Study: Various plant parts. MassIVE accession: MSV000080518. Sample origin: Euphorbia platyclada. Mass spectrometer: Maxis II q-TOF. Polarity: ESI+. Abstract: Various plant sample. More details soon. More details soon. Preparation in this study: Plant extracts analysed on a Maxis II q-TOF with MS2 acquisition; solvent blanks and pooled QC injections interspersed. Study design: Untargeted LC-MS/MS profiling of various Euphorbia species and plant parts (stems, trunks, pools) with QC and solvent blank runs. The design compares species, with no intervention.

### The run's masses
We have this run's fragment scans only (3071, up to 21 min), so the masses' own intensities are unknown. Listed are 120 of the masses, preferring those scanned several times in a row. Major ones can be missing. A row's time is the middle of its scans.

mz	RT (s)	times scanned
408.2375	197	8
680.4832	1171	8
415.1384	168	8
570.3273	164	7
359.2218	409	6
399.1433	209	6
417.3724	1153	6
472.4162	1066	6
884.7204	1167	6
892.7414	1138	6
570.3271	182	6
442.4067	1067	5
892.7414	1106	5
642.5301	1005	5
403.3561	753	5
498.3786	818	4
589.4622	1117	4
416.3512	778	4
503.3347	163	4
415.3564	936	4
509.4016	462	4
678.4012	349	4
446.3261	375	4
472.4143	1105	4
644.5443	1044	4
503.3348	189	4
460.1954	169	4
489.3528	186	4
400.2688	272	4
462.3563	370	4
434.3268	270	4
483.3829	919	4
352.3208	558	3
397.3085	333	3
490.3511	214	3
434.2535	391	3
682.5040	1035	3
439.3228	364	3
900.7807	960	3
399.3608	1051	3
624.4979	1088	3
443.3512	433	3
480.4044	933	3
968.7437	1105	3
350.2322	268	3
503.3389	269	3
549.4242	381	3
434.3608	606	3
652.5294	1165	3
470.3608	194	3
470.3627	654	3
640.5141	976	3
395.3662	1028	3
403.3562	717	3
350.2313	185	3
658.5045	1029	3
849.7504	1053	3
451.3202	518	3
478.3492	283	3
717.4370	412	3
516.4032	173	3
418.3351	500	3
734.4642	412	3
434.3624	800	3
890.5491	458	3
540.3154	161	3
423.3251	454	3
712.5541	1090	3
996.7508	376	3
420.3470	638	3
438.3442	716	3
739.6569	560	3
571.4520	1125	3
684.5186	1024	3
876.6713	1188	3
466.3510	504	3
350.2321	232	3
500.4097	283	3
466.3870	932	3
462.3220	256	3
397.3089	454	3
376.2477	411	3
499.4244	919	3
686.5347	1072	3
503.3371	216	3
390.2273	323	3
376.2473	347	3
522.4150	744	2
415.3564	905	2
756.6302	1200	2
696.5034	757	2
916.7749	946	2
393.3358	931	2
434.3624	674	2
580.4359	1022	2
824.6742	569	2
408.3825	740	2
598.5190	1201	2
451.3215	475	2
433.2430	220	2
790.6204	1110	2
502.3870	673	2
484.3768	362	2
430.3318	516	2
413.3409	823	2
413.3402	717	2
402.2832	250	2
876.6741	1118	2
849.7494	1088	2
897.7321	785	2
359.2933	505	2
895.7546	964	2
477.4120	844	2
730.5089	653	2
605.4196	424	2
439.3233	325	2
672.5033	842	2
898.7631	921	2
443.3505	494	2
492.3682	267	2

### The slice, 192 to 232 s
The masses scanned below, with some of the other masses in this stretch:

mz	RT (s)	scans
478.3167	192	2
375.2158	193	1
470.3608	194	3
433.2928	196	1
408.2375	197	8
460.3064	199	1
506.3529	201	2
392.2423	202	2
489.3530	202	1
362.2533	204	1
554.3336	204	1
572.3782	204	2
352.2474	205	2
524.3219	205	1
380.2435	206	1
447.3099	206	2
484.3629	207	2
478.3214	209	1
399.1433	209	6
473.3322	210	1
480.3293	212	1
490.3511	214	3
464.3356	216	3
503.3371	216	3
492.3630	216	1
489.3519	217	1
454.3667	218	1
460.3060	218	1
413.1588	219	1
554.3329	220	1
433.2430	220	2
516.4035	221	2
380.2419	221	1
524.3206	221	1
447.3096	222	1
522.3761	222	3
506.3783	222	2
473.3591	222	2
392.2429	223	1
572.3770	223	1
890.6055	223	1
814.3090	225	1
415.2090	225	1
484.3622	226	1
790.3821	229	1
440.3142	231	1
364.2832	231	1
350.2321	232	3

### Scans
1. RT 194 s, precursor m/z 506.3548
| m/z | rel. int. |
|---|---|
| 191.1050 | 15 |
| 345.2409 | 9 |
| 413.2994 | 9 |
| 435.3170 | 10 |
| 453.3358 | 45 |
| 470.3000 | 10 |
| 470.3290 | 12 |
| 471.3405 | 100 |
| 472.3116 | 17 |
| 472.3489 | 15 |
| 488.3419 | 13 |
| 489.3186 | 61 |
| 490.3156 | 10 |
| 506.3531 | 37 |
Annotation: Precursor loses H2O to 488.3419, 2 H2O to 470.3290.

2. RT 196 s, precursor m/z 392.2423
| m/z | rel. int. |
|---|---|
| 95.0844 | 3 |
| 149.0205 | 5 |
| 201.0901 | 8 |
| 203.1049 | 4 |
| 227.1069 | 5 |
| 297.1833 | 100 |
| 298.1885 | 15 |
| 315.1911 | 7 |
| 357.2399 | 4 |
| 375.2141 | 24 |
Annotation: C22H34NO5+; most likely C22H30O5 as [M+NH4]+. No structure assigned. Estimated probability 0.96.
Peaks:
201.0901 = C13H13O2+
297.1833 = C20H25O2+
315.1911 = C20H27O3+ (loss of C2H7NO2)
375.2141 = C22H31O5+ (loss of NH3)

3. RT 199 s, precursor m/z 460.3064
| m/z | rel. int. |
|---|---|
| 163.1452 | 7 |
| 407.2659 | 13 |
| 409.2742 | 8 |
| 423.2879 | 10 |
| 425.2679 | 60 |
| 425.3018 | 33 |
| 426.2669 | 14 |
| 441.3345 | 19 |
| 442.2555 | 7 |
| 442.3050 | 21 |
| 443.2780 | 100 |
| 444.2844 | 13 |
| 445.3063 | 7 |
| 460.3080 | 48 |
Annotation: Tentative composition C27H42NO5+. Estimated probability 0.59.
Peaks:
425.2679 = C27H37O4+ (loss of H2O + NH3)
426.2669 = C26H36NO4+
443.2780 = C27H39O5+ (loss of NH3)
460.3080 = precursor

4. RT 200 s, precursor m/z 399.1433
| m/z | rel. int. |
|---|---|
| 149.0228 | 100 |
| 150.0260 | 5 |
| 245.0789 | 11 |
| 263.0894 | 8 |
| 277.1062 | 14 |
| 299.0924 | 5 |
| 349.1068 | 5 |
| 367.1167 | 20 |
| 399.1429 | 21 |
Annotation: C22H23O7+; most likely C22H22O7 as [M+H]+. No structure assigned. Estimated probability 0.85.
Peaks:
149.0228 = C8H5O3+
245.0789 = C14H13O4+
263.0894 = C14H15O5+
277.1062 = C15H17O5+
299.0924 = C17H15O5+
349.1068 = C21H17O5+
367.1167 = C21H19O6+ (loss of CH4O)
399.1429 = precursor

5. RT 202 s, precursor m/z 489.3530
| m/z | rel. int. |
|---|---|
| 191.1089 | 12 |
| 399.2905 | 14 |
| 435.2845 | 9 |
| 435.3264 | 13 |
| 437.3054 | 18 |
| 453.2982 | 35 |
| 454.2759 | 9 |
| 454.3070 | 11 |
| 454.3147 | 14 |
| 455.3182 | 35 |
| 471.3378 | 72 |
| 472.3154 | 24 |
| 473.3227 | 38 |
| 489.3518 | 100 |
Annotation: Ion formula C30H49O5+; adduct and structure open. This scan alone may not settle the call.

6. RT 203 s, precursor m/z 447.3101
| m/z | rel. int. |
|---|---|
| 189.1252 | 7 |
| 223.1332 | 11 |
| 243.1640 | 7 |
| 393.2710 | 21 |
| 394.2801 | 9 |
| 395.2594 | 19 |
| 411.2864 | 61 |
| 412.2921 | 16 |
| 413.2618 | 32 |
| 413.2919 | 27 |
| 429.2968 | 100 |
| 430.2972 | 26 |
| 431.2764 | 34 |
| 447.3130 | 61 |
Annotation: Ion formula C27H43O5+; adduct and structure open. Estimated probability 0.94.
Peaks:
189.1252 = C13H17O+
223.1332 = C13H19O3+
395.2594 = C26H35O3+
411.2864 = C27H39O3+ (loss of 2 H2O)
429.2968 = C27H41O4+ (loss of H2O)
431.2764 = C26H39O5+ (loss of CH4)
447.3130 = precursor
Ranked candidates for C27H42O5 [M+H]+:
CC(CCC(=O)O)C1CCC2(C)C3C(=O)CC4C(C)(C)C(O)CCC4(C)C3C(=O)CC12C (0.45)
something else (0.55)

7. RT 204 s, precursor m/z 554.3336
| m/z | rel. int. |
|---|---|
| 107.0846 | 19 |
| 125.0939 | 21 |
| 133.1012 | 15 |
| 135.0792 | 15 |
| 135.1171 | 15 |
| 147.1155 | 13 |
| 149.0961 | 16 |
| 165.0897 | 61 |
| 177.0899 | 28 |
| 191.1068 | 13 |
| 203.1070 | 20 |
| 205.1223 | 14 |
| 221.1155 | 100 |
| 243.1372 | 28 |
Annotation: C29H48NO9+; most likely C29H44O9 as [M+NH4]+. No structure assigned. Estimated probability 0.92.
Peaks:
107.0846 = C8H11+
135.0792 = C9H11O+
135.1171 = C10H15+
147.1155 = C11H15+
149.0961 = C10H13O+
165.0897 = C10H13O2+
177.0899 = C11H13O2+
191.1068 = C12H15O2+
203.1070 = C13H15O2+
205.1223 = C13H17O2+
221.1155 = C13H17O3+
243.1372 = C16H19O2+

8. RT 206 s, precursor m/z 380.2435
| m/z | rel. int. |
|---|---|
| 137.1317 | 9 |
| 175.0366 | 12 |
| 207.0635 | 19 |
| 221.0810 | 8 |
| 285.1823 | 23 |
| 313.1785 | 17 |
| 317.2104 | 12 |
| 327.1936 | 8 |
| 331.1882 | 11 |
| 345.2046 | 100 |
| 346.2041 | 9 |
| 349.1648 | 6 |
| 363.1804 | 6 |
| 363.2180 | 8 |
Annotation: Ion formula C21H34NO5+; adduct and structure open. Estimated probability 0.96.
Peaks:
175.0366 = C10H7O3+
207.0635 = C11H11O4+
221.0810 = C12H13O4+
285.1823 = C19H25O2+
313.1785 = C20H25O3+
317.2104 = C20H29O3+ (loss of CH5NO2)
327.1936 = C21H27O3+ (loss of 2 H2O + NH3)
331.1882 = C20H27O4+
345.2046 = C21H29O4+ (loss of H2O + NH3)
346.2041 = C20H28NO4+
363.2180 = C21H31O5+ (loss of NH3)

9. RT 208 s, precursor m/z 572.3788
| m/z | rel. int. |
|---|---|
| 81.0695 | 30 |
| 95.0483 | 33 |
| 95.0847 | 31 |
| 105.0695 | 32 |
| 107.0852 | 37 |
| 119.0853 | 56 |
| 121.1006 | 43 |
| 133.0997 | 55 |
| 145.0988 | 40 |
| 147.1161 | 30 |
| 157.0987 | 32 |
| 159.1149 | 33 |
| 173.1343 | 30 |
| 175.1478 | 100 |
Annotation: Level 3: related to the [M+NH4]+ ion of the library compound, C=C1C(OC2OC(CO)C(O)C(O)C2O)CC2C(C)(C)C(O)CCC2(C)C1CCC(C)=CCO, with +C4H6O (+70.0419 Da). So [M+NH4]+ of C30H50O9. The formula is firmer than the structure.
Peaks:
81.0695 = C6H9+
95.0847 = C7H11+
105.0695 = C8H9+
107.0852 = C8H11+
119.0853 = C9H11+
147.1161 = C11H15+
159.1149 = C12H15+
175.1478 = C13H19+

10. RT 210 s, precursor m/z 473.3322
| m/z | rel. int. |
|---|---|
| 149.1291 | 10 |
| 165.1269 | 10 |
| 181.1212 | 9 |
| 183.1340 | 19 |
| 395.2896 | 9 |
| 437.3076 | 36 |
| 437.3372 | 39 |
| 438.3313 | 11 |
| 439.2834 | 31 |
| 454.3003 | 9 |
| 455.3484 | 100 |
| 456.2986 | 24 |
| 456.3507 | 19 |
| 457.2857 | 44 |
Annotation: Precursor loses 2 H2O to 437.3076.

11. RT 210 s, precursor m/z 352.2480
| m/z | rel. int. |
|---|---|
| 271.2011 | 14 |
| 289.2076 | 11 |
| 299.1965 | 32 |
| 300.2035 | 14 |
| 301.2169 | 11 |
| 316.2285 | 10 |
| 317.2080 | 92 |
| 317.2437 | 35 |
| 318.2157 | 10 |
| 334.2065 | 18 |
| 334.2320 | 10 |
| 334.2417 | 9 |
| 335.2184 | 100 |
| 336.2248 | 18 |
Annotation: Ion formula C20H34NO4+; adduct and structure open. Estimated probability 0.96.
Peaks:
299.1965 = C20H27O2+ (loss of 2 H2O + NH3)
316.2285 = C20H30NO2+ (loss of 2 H2O)
317.2080 = C20H29O3+ (loss of H2O + NH3)
335.2184 = C20H31O4+ (loss of NH3)

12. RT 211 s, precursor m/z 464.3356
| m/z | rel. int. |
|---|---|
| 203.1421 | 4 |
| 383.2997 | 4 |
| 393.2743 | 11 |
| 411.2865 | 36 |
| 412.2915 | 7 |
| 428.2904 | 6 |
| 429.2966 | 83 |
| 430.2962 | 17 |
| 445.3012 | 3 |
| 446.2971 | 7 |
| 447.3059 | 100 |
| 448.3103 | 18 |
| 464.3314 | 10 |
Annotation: C27H46NO5+; most likely C27H42O5 as [M+NH4]+. No structure assigned. Estimated probability 0.94.
Peaks:
393.2743 = C27H37O2+
411.2865 = C27H39O3+ (loss of 2 H2O + NH3)
429.2966 = C27H41O4+ (loss of H2O + NH3)
430.2962 = C26H40NO4+
447.3059 = C27H43O5+ (loss of NH3)
464.3314 = precursor
Ranked candidates for C27H42O5 [M+NH4]+:
CC(CCC(=O)O)C1CCC2(C)C3C(=O)CC4C(C)(C)C(O)CCC4(C)C3C(=O)CC12C (0.11)
something else (0.89)

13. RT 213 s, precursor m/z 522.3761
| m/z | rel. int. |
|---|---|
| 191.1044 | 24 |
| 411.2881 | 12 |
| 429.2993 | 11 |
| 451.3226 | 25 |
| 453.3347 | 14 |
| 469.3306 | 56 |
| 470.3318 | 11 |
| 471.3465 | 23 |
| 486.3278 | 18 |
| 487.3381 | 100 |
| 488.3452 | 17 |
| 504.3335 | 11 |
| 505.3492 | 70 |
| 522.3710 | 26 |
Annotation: C30H52NO6+; most likely C30H48O6 as [M+NH4]+. No structure assigned. Estimated probability 0.91.
Peaks:
191.1044 = C12H15O2+
411.2881 = C27H39O3+
429.2993 = C27H41O4+
451.3226 = C30H43O3+
469.3306 = C30H45O4+ (loss of 2 H2O + NH3)
487.3381 = C30H47O5+ (loss of H2O + NH3)
505.3492 = C30H49O6+ (loss of NH3)

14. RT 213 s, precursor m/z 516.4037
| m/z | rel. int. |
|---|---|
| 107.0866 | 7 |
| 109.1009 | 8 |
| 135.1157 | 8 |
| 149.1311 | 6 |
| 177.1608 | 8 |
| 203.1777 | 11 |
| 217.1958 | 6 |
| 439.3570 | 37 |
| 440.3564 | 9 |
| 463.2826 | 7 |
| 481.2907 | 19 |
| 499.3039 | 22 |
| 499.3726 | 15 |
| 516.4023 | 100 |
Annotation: Ion formula C32H54NO4+; adduct and structure open. Estimated probability 0.92.
Peaks:
107.0866 = C8H11+
109.1009 = C8H13+
135.1157 = C10H15+
439.3570 = C30H47O2+ (loss of C2H7NO2)
440.3564 = C29H46NO2+ (loss of C3H8O2)
499.3726 = C32H51O4+ (loss of NH3)
516.4023 = precursor

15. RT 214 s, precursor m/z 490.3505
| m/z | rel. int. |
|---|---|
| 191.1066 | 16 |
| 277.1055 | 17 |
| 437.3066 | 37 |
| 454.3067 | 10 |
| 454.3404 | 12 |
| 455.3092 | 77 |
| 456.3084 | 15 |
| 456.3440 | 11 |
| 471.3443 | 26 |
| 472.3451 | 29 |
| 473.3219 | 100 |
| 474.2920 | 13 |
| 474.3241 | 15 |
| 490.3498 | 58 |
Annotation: Tentative composition C29H48NO5+. Estimated probability 0.57.
Peaks:
191.1066 = C12H15O2+
277.1055 = C15H17O5+
437.3066 = C29H41O3+ (loss of 2 H2O + NH3)
455.3092 = C29H43O4+ (loss of H2O + NH3)
456.3084 = C28H42NO4+
472.3451 = C29H46NO4+ (loss of H2O)
473.3219 = C29H45O5+ (loss of NH3)
490.3498 = precursor

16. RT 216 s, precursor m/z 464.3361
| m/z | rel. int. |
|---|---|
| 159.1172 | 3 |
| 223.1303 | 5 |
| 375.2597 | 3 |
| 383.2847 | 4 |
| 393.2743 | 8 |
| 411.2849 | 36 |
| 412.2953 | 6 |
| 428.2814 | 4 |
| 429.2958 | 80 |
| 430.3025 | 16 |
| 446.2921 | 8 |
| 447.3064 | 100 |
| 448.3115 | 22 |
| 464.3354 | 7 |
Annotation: C27H46NO5+; most likely C27H42O5 as [M+NH4]+. No structure assigned. Estimated probability 0.94.
Peaks:
223.1303 = C13H19O3+
393.2743 = C27H37O2+
411.2849 = C27H39O3+ (loss of 2 H2O + NH3)
429.2958 = C27H41O4+ (loss of H2O + NH3)
447.3064 = C27H43O5+ (loss of NH3)
464.3354 = precursor
Ranked candidates for C27H42O5 [M+NH4]+:
CC(CCC(=O)O)C1CCC2(C)C3C(=O)CC4C(C)(C)C(O)CCC4(C)C3C(=O)CC12C (0.11)
something else (0.89)

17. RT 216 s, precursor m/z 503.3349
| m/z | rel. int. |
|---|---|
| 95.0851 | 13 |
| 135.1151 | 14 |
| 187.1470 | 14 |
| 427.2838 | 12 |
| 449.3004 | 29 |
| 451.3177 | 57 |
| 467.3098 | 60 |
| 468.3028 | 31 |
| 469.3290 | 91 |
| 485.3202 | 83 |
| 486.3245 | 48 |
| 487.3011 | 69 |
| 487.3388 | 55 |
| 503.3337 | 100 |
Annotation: Tentative composition C30H47O6+. This scan alone may not settle the call.

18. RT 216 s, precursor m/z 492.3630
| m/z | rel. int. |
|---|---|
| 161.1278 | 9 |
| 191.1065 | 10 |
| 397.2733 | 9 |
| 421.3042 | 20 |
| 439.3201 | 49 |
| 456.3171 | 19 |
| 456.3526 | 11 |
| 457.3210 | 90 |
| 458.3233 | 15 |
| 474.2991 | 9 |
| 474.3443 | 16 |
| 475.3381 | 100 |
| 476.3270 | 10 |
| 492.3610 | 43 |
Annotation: Tentative composition C29H50NO5+. This scan alone may not settle the call. Estimated probability 0.66.
Peaks:
191.1065 = C12H15O2+
397.2733 = C26H37O3+
439.3201 = C29H43O3+ (loss of 2 H2O + NH3)
475.3381 = C29H47O5+ (loss of NH3)

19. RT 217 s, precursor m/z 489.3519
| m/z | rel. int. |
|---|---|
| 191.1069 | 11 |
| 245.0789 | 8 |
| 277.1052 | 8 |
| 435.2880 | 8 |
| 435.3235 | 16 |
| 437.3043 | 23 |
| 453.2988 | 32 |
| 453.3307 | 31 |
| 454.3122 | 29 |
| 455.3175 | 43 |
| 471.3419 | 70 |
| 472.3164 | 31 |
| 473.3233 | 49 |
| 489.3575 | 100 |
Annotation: C30H49O5+; most likely C30H48O5 as [M+H]+. No structure assigned. This scan alone may not settle the call. Estimated probability 0.70.
Peaks:
191.1069 = C12H15O2+
245.0789 = C14H13O4+
277.1052 = C15H17O5+
435.3235 = C30H43O2+ (loss of 3 H2O)
437.3043 = C29H41O3+
453.3307 = C30H45O3+ (loss of 2 H2O)
455.3175 = C29H43O4+
471.3419 = C30H47O4+ (loss of H2O)
473.3233 = C29H45O5+ (loss of CH4)
489.3575 = precursor

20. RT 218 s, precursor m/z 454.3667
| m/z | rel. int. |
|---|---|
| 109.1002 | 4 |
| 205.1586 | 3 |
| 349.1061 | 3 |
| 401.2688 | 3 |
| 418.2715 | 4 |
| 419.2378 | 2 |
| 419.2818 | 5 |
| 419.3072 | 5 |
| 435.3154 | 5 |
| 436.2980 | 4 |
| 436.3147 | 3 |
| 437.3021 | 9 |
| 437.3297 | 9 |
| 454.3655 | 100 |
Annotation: Unknown.

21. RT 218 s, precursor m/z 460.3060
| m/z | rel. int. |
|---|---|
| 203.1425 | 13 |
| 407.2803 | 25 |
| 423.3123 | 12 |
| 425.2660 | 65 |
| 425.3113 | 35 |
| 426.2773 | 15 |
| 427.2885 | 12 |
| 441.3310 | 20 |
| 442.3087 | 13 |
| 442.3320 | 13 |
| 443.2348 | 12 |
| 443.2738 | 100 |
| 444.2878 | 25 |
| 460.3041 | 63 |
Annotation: Tentative composition C27H42NO5+. Estimated probability 0.79.
Peaks:
203.1425 = C14H19O+
407.2803 = C24H39O5+ (loss of C3H3N)
425.2660 = C27H37O4+ (loss of H2O + NH3)
443.2738 = C27H39O5+ (loss of NH3)
460.3041 = precursor

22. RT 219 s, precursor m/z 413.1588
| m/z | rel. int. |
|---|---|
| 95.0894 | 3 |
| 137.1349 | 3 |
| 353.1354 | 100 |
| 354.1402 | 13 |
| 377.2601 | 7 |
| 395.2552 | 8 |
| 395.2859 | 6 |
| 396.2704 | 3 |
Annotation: Precursor loses C2H4O2 to 353.1354. Candidate ion formulas, none certain: C16H30O10P+, score 0.15.

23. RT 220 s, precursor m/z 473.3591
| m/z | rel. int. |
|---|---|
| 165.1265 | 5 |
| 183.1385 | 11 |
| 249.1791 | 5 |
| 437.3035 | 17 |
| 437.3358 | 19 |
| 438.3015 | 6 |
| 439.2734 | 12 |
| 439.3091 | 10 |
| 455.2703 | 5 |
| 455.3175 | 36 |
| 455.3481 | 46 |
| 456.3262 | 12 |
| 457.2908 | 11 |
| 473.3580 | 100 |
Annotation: Tentative composition C30H49O4+.

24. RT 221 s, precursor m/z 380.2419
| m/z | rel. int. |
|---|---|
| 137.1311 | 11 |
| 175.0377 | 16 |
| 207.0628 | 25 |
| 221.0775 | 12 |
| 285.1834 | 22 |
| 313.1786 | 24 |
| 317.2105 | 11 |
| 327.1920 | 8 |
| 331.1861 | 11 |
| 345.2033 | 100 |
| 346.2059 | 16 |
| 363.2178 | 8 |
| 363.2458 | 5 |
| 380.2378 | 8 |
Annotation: C21H34NO5+; most likely C21H30O5 as [M+NH4]+. No structure assigned. Estimated probability 0.87.
Peaks:
175.0377 = C10H7O3+
207.0628 = C11H11O4+
285.1834 = C19H25O2+
313.1786 = C20H25O3+
317.2105 = C20H29O3+ (loss of CH5NO2)
327.1920 = C21H27O3+ (loss of 2 H2O + NH3)
331.1861 = C20H27O4+
345.2033 = C21H29O4+ (loss of H2O + NH3)
363.2178 = C21H31O5+ (loss of NH3)
Ranked candidates for C21H30O5 [M+NH4]+:
COC(=O)C(C)=C1C(=O)C(O)C2C3(C)CCCC(C)(C)C3CCC23OC13 (0.13)
C=C(C(=O)OC)C1=CC2(O)CCC3C(C)(C)CCCC3(C)C2C(O)C1=O (0.04)
COC(=O)C1C2=CC(=O)OC2(O)CC2C1CCC1C(C)(C)CCCC21C (in silico) (0.03)
COC(=O)C1c2ccoc2CC2C1C(O)C(O)C1C(C)(C)CCCC21C (0.03)
something else (0.77)

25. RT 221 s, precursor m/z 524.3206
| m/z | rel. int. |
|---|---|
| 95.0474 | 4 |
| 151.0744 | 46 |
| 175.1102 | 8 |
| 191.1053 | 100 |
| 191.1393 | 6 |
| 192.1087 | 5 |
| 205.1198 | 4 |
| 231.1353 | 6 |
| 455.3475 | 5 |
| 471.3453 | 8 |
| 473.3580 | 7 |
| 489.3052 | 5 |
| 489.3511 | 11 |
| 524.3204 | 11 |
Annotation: C28H46NO8+; most likely C28H42O8 as [M+NH4]+. No structure assigned. This scan alone may not settle the call. Estimated probability 0.85.
Peaks:
95.0474 = C6H7O+
151.0744 = C9H11O2+
175.1102 = C12H15O+
191.1053 = C12H15O2+
205.1198 = C13H17O2+
231.1353 = C15H19O2+
524.3204 = precursor

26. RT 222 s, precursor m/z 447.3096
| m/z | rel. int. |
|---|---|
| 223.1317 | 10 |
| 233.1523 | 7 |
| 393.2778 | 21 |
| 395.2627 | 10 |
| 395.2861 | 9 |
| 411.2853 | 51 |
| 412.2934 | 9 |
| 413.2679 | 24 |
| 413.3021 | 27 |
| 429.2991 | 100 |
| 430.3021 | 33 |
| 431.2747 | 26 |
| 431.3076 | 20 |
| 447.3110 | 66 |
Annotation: Tentative composition C27H43O5+. This scan alone may not settle the call. Estimated probability 0.71.
Peaks:
223.1317 = C13H19O3+
233.1523 = C15H21O2+
393.2778 = C27H37O2+ (loss of 3 H2O)
411.2853 = C27H39O3+ (loss of 2 H2O)
413.2679 = C26H37O4+
429.2991 = C27H41O4+ (loss of H2O)
431.2747 = C26H39O5+ (loss of CH4)
447.3110 = precursor
Ranked candidates for C27H42O5 [M+H]+:
CC(CCC(=O)O)C1CCC2(C)C3C(=O)CC4C(C)(C)C(O)CCC4(C)C3C(=O)CC12C (0.32)
CC1CCC2(OC1)OC1CC3C4CCC5CC(O)CCC5(C)C4C(=O)C(O)C3(C)C1C2C (0.06)
something else (0.62)

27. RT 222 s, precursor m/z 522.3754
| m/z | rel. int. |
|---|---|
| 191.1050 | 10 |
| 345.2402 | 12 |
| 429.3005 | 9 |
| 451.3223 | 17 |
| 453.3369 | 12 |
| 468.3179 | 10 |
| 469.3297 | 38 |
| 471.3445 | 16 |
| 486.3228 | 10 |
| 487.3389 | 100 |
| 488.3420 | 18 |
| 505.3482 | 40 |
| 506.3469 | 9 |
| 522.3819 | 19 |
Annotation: C30H52NO6+; most likely C30H48O6 as [M+NH4]+. No structure assigned. Estimated probability 0.90.
Peaks:
191.1050 = C12H15O2+
345.2402 = C22H33O3+
429.3005 = C27H41O4+
451.3223 = C30H43O3+
469.3297 = C30H45O4+ (loss of 2 H2O + NH3)
487.3389 = C30H47O5+ (loss of H2O + NH3)
505.3482 = C30H49O6+ (loss of NH3)
506.3469 = C29H48NO6+ (loss of CH4)
522.3819 = precursor

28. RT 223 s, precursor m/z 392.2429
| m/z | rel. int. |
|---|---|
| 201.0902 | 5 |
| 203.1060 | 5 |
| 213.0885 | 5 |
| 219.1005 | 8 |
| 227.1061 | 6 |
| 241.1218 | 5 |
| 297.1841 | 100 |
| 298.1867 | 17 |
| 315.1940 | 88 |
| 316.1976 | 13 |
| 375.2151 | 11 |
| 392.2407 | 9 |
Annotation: C22H34NO5+; most likely C22H30O5 as [M+NH4]+. No structure assigned. Estimated probability 0.98.
Peaks:
201.0902 = C13H13O2+
203.1060 = C13H15O2+
213.0885 = C14H13O2+
219.1005 = C13H15O3+
297.1841 = C20H25O2+
315.1940 = C20H27O3+ (loss of C2H7NO2)
375.2151 = C22H31O5+ (loss of NH3)
392.2407 = precursor

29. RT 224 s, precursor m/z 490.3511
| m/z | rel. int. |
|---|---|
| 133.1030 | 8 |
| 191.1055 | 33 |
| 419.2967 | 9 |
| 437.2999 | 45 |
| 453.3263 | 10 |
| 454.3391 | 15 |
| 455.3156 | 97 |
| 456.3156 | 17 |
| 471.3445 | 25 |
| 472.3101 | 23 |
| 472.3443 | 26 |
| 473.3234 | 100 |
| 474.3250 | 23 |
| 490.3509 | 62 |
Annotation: Tentative composition C29H48NO5+. Estimated probability 0.65.
Peaks:
191.1055 = C12H15O2+
419.2967 = C29H39O2+
437.2999 = C29H41O3+ (loss of 2 H2O + NH3)
455.3156 = C29H43O4+ (loss of H2O + NH3)
472.3443 = C29H46NO4+ (loss of H2O)
473.3234 = C29H45O5+ (loss of NH3)
490.3509 = precursor

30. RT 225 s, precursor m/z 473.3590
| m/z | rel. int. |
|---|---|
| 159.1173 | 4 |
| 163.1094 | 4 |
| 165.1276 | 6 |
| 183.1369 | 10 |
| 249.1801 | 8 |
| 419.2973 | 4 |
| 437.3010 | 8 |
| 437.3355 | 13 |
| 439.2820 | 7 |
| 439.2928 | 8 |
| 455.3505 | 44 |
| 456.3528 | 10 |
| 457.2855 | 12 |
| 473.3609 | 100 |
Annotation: Tentative composition C30H49O4+. Estimated probability 0.54.
Peaks:
159.1173 = C12H15+
165.1276 = C11H17O+
183.1369 = C11H19O2+
437.3355 = C30H45O2+ (loss of 2 H2O)
455.3505 = C30H47O3+ (loss of H2O)
473.3609 = precursor

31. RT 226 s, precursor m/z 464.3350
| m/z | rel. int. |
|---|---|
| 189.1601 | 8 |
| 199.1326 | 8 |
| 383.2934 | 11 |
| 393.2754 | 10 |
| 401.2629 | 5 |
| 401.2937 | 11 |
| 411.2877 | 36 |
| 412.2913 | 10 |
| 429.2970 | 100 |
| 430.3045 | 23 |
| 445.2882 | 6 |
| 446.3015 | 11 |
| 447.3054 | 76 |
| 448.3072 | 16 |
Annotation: C27H46NO5+; most likely C27H42O5 as [M+NH4]+. No structure assigned. Estimated probability 0.92.
Peaks:
199.1326 = C11H19O3+
383.2934 = C26H39O2+
393.2754 = C27H37O2+
411.2877 = C27H39O3+ (loss of 2 H2O + NH3)
429.2970 = C27H41O4+ (loss of H2O + NH3)
447.3054 = C27H43O5+ (loss of NH3)
Ranked candidates for C27H42O5 [M+NH4]+:
CC(CCC(=O)O)C1CCC2(C)C3C(=O)CC4C(C)(C)C(O)CCC4(C)C3C(=O)CC12C (0.11)
something else (0.89)

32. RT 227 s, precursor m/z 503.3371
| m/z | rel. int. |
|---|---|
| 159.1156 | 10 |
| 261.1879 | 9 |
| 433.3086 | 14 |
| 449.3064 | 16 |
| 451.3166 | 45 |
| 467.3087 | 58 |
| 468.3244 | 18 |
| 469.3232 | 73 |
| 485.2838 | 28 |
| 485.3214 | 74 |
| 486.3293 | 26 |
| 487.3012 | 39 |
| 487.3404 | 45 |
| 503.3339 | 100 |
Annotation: Tentative composition C30H47O6+.

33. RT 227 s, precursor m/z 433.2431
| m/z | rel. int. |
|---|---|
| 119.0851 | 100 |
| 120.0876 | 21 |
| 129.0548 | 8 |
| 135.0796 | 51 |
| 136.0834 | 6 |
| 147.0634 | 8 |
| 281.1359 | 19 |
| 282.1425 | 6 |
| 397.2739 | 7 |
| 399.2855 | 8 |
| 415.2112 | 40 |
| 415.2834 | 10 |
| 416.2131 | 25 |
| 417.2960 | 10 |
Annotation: Precursor loses NH3 to 416.2131. Candidate ion formulas, none certain: C22H33N4O5+, score 0.42.

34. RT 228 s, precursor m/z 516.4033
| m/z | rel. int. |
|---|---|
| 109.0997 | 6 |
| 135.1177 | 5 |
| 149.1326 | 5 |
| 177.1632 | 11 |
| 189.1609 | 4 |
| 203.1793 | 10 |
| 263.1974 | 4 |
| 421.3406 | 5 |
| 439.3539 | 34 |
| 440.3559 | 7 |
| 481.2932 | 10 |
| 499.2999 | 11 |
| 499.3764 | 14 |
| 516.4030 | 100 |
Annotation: C32H54NO4+; most likely C32H50O4 as [M+NH4]+. No structure assigned. Estimated probability 0.84.
Peaks:
109.0997 = C8H13+
135.1177 = C10H15+
263.1974 = C17H27O2+
421.3406 = C30H45O+
439.3539 = C30H47O2+ (loss of C2H7NO2)
499.3764 = C32H51O4+ (loss of NH3)
516.4030 = precursor

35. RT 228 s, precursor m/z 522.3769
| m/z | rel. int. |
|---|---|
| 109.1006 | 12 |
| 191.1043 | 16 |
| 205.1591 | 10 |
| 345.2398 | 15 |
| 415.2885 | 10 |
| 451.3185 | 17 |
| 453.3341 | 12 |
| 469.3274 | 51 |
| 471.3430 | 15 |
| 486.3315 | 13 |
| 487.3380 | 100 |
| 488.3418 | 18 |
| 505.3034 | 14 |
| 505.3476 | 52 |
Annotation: Ion formula C30H52NO6+; adduct and structure open. Estimated probability 0.94.
Peaks:
109.1006 = C8H13+
191.1043 = C12H15O2+
205.1591 = C14H21O+
345.2398 = C22H33O3+
451.3185 = C30H43O3+
469.3274 = C30H45O4+ (loss of 2 H2O + NH3)
487.3380 = C30H47O5+ (loss of H2O + NH3)
505.3476 = C30H49O6+ (loss of NH3)

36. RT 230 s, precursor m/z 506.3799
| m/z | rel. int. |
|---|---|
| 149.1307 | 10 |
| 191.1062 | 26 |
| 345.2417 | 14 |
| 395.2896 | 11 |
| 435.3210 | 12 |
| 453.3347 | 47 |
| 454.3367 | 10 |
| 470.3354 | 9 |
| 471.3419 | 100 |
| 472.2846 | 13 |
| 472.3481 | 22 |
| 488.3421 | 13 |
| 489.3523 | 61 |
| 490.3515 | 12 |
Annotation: Tentative composition C30H52NO5+. Estimated probability 0.75.
Peaks:
191.1062 = C12H15O2+
345.2417 = C22H33O3+
395.2896 = C27H39O2+
435.3210 = C30H43O2+
453.3347 = C30H45O3+ (loss of 2 H2O + NH3)
471.3419 = C30H47O4+ (loss of H2O + NH3)
489.3523 = C30H49O5+ (loss of NH3)
490.3515 = C29H48NO5+ (loss of CH4)

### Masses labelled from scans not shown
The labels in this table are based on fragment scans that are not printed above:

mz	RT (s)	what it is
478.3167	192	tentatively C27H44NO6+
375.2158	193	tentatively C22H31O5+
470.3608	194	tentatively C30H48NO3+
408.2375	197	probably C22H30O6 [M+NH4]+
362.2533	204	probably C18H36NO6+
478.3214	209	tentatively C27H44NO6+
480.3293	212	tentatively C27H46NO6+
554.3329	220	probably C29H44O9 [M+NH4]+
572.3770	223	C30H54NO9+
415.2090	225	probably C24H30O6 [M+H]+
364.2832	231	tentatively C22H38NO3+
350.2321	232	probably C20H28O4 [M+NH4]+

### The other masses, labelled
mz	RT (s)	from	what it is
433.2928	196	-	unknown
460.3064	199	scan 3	tentatively C27H42NO5+
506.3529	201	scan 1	unknown
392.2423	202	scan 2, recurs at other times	probably C22H30O5 [M+NH4]+ (perhaps background, or a peak's tail)
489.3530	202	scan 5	probably C30H49O5+
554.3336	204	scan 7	probably C29H44O9 [M+NH4]+
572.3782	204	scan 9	probably C30H50O9 [M+NH4]+
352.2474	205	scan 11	C20H34NO4+
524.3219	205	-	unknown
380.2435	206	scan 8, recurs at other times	C21H34NO5+ (perhaps background, or a peak's tail)
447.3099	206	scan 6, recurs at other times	C27H43O5+ (perhaps background, or a peak's tail)
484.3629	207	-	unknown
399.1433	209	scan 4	probably C22H22O7 [M+H]+
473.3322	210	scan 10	unknown
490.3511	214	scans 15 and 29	tentatively C29H48NO5+
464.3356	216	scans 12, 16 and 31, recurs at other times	probably C27H42O5 [M+NH4]+ (perhaps background, or a peak's tail)
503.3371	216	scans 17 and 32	tentatively C30H47O6+
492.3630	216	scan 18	tentatively C29H50NO5+
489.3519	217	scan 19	probably C30H48O5 [M+H]+
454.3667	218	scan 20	unknown
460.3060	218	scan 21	tentatively C27H42NO5+
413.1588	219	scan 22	unknown
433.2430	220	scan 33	unknown
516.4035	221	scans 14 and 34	probably C32H50O4 [M+NH4]+
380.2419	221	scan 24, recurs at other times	probably C21H30O5 [M+NH4]+ (perhaps background, or a peak's tail)
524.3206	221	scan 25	probably C28H42O8 [M+NH4]+
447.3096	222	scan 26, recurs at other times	tentatively C27H43O5+ (perhaps background, or a peak's tail)
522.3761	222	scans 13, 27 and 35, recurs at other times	probably C30H48O6 [M+NH4]+ (perhaps background, or a peak's tail)
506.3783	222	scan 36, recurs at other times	tentatively C30H52NO5+ (perhaps background, or a peak's tail)
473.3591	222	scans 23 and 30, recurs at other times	tentatively C30H49O4+ (perhaps background, or a peak's tail)
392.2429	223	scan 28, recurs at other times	probably C22H30O5 [M+NH4]+ (perhaps background, or a peak's tail)
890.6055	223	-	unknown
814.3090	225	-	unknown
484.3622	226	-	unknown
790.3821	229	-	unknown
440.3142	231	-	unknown